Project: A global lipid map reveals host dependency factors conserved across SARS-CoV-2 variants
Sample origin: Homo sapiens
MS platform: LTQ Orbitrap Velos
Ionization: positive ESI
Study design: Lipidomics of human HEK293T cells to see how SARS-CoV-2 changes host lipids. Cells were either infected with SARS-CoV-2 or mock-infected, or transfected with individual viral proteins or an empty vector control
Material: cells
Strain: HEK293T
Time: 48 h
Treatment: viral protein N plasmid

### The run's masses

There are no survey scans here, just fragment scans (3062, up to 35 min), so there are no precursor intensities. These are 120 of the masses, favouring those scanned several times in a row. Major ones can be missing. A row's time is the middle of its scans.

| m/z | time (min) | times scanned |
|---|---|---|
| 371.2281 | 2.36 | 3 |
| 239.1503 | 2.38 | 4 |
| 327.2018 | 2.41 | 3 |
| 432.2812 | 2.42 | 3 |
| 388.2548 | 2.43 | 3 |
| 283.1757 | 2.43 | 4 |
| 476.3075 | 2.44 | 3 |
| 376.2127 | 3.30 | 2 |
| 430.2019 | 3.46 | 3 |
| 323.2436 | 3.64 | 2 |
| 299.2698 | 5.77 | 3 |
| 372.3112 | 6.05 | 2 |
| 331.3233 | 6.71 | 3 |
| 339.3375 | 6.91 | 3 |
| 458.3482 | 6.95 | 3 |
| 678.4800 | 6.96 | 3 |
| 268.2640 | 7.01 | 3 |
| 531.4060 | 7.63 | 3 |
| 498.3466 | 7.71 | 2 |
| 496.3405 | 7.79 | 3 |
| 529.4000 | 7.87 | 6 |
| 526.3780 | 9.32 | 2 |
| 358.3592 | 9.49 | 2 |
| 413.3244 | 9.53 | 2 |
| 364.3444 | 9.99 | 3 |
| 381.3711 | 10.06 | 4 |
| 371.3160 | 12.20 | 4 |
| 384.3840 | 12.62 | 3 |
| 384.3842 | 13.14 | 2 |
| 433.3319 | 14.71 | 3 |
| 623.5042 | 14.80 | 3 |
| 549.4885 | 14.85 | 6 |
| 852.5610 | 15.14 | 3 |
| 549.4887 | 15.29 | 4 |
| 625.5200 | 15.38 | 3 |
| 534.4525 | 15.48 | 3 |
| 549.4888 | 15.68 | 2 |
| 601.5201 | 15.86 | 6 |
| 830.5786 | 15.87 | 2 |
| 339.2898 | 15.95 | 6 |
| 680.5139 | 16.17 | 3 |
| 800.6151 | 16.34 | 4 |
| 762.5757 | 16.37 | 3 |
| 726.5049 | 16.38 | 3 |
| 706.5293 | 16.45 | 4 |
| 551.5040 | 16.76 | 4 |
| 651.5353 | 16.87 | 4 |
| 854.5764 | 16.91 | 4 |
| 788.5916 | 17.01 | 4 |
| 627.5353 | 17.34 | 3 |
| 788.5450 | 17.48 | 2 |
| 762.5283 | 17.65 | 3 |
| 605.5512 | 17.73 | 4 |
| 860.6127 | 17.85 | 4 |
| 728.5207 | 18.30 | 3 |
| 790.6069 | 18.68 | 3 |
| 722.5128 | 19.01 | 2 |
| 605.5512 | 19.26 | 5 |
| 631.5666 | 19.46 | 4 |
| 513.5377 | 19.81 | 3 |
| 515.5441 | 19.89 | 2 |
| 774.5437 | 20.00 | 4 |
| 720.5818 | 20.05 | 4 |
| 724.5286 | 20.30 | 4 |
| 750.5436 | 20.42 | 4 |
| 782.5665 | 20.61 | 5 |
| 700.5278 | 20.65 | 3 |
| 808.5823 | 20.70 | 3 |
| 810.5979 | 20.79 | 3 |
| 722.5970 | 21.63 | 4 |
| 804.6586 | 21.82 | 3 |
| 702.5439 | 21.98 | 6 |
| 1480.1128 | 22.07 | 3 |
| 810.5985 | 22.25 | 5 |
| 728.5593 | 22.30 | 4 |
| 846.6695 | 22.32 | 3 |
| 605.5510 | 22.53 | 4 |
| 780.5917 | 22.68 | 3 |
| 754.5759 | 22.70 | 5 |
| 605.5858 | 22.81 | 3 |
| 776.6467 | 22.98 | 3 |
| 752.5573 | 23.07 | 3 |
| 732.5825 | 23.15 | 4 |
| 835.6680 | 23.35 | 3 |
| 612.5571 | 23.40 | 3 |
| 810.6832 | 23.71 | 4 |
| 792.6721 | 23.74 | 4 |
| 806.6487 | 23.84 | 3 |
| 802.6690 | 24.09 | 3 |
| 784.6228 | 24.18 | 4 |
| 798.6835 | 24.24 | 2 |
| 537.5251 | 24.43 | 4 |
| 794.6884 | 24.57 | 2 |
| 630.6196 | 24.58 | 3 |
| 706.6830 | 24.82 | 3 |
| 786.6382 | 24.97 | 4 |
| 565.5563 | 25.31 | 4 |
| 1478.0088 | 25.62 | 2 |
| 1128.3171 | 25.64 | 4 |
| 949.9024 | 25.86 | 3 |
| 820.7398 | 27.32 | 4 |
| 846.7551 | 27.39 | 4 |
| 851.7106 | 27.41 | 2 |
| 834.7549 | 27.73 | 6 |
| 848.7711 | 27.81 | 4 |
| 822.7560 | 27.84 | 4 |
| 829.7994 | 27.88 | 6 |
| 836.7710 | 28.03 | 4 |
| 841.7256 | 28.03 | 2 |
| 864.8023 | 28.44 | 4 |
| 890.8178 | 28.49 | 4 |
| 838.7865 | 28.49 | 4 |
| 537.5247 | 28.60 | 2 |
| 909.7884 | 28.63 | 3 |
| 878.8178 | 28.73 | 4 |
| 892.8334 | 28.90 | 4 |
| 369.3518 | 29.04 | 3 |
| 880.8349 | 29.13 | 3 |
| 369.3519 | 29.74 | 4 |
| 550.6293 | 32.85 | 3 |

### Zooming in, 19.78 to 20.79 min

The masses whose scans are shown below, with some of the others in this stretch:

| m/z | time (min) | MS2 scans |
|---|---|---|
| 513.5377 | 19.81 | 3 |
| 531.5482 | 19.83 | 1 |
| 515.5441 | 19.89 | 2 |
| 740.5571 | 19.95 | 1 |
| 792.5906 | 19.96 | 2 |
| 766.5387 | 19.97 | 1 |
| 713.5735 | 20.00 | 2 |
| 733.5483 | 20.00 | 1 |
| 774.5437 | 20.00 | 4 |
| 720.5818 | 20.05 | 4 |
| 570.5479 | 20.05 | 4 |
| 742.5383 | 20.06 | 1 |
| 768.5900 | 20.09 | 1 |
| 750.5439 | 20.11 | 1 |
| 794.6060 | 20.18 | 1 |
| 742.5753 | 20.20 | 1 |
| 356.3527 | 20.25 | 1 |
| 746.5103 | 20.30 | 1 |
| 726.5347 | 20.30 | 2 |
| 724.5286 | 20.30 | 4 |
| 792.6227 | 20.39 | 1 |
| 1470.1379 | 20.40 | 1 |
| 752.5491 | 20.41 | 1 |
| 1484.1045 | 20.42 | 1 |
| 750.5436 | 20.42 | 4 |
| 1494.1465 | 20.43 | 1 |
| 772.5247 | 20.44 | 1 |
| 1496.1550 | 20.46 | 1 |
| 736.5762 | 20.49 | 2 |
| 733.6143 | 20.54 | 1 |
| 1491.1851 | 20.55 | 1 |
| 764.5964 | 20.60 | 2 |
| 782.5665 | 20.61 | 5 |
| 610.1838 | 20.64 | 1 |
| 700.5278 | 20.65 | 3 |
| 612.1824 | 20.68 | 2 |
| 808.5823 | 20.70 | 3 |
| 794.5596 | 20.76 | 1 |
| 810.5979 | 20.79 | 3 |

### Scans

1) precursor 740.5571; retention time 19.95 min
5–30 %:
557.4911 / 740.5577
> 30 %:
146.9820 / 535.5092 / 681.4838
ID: A weak lead: PC O-32:1, C40H80NO7P, [M+Na]+. Estimated probability 0.55.
Fragment ions:
- 146.9820 = C2H5NaO4P+
- 535.5092 = C35H67O3+
- 557.4911 = C35H66NaO3+
- 681.4838 = C37H71NaO7P+ (loss of C3H9N)
- 740.5577 = precursor

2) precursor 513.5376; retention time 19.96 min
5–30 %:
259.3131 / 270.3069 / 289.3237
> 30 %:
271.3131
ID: Reads as inorganic or metal-containing ion. This scan alone may not settle the call. Estimated probability 0.78.

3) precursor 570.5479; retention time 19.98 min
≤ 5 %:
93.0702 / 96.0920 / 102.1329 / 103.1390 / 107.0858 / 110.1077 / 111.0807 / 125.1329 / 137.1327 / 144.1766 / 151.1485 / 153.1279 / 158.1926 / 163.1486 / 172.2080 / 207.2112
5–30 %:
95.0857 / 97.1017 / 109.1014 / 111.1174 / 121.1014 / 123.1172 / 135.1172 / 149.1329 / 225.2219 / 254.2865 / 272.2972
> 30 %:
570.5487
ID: By mass alone: 163.1486 C12H19+, 153.1279 C10H17O+, 151.1485 C11H19+, 149.1329 C11H17+, 137.1327 C10H17+, 135.1172 C10H15+, 125.1329 C9H17+, 123.1172 C9H15+, 121.1014 C9H13+, 111.1174 C8H15+, 109.1014 C8H13+, 107.0858 C8H11+, 97.1017 C7H13+, 95.0857 C7H11+, 93.0702 C7H9+.

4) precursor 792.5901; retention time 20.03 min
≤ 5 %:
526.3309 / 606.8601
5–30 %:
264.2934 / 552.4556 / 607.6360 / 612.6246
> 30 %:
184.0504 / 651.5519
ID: Probably PC 38:4, C46H84NO8P, as [M+H-H2O]+. Estimated probability 0.76.
Fragment ions:
- 526.3309 = C28H49NO6P+
- 552.4556 = C33H63NO3P+

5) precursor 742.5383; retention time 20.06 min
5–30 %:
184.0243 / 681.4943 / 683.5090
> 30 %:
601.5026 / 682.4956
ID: Tentative composition C41H77NO8P+. This scan alone may not settle the call.

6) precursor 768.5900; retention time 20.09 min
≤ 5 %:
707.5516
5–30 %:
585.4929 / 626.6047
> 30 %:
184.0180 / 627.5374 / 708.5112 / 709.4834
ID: Tentative composition C44H83NO7P+. Much of the strong signal is not assigned to this ion.

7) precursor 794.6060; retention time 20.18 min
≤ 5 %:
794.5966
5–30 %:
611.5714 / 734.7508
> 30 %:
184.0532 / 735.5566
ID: Likely formula C46H84NO7P ([M+H]+, ion C46H85NO7P+). This scan alone may not settle the call. Estimated probability 0.76.
Fragment ions:
- 735.5566 = C43H78NO6P+•

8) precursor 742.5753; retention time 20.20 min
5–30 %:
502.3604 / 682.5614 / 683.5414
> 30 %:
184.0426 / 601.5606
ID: Tentative composition C42H81NO7P+. This scan alone may not settle the call.

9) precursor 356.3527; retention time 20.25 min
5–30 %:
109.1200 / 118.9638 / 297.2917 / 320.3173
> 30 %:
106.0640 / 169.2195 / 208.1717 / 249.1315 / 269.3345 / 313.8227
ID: Tentative composition C22H46NO2+.

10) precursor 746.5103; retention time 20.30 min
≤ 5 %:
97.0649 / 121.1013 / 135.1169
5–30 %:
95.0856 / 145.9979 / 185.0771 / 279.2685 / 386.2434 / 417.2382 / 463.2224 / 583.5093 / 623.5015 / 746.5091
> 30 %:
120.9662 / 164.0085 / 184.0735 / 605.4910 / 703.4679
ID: Tentative composition C41H74NNaO7P+. This scan alone may not settle the call. Estimated probability 0.71.
Fragment ions:
- 95.0856 = C7H11+
- 97.0649 = C6H9O+
- 121.1013 = C9H13+
- 135.1169 = C10H15+
- 145.9979 = C2H6NNaO3P+
- 164.0085 = C2H8NNaO4P+
- 279.2685 = C19H35O+
- 386.2434 = C18H38NNaO4P+
- 417.2382 = C19H39NaO6P+
- 463.2224 = C23H37NaO6P+
- 583.5093 = C39H67O3+
- 605.4910 = C39H66NaO3+
- 703.4679 = C39H69NaO7P+ (loss of C2H5N)
- 746.5091 = precursor

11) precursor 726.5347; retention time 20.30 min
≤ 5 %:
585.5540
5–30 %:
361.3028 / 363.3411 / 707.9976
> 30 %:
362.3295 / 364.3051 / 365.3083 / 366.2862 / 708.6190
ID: Tentative composition C41H75NO7P+. What was isolated is the M+2 isotope of that ion.

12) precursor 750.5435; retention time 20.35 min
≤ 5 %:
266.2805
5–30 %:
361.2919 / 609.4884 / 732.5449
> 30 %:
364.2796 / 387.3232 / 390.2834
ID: Tentative composition C43H77NO7P+. This scan alone may not settle the call.

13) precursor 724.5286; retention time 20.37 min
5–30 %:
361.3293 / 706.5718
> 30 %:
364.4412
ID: Composition C41H75NO7P+; not identified further. This scan alone may not settle the call. Much of the strong signal is not assigned to this ion.

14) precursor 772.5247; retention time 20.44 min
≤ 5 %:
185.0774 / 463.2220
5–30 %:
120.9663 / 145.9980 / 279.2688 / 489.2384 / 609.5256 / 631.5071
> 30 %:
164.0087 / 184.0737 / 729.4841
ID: Tentative composition C43H76NNaO7P+. Estimated probability 0.76. Likely class: Glycerophospholipids.
Fragment ions:
- 145.9980 = C2H6NNaO3P+
- 164.0087 = C2H8NNaO4P+
- 279.2688 = C19H35O+
- 463.2220 = C23H37NaO6P+
- 489.2384 = C25H39NaO6P+
- 609.5256 = C41H69O3+
- 729.4841 = C41H71NaO7P+ (loss of C2H5N)

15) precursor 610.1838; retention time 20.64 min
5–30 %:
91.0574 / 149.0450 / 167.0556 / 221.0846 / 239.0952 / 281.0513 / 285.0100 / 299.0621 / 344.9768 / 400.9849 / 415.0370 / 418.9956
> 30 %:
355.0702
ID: Reads as siloxane background ion. Estimated probability 0.95.

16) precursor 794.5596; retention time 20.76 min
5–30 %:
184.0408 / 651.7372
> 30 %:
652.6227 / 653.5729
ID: Tentative composition C45H79NO8P+. What was isolated is the M+2 isotope of that ion.

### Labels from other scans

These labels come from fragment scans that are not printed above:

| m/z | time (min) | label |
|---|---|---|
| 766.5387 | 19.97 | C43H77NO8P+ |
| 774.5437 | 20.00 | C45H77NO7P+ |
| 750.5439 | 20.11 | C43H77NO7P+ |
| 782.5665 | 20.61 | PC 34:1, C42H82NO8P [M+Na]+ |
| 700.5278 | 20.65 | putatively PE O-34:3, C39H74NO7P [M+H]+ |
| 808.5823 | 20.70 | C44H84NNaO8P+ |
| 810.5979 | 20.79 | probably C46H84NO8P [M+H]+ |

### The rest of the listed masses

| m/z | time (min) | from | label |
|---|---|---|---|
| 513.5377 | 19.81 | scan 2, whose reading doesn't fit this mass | unassigned |
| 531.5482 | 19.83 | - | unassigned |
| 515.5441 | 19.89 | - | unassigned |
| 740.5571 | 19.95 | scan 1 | tentatively PC O-32:1, C40H80NO7P [M+Na]+ |
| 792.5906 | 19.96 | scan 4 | likely PC 38:4, C46H84NO8P [M+H-H2O]+ |
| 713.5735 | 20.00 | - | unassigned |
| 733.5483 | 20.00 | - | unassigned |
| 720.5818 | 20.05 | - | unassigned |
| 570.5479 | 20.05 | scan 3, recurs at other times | unassigned (perhaps background, or a peak's tail) |
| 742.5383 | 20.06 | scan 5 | tentatively C41H77NO8P+ |
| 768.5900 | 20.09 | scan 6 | tentatively C44H83NO7P+ (the spectrum may be mixed) |
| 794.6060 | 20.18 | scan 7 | probably C46H84NO7P [M+H]+ |
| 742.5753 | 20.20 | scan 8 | tentatively C42H81NO7P+ |
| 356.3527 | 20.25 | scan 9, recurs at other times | tentatively C22H46NO2+ (perhaps background, or a peak's tail) |
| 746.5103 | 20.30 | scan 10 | tentatively C41H74NNaO7P+ |
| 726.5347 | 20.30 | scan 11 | perhaps an isotope peak of C41H75NO7P+ |
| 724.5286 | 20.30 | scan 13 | probably C41H75NO7P+ (the spectrum may be mixed) |
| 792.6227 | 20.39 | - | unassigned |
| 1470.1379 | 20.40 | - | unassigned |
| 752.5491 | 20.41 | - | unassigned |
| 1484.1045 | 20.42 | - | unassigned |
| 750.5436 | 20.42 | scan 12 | tentatively C43H77NO7P+ |
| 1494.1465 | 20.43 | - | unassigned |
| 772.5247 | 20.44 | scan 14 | tentatively C43H76NNaO7P+ |
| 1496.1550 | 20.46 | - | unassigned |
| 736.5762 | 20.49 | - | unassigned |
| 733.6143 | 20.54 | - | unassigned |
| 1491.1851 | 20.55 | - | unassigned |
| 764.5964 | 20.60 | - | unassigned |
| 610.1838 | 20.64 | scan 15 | probably a siloxane background ion |
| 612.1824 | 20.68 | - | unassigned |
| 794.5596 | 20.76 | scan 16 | perhaps an isotope peak of C45H79NO8P+ |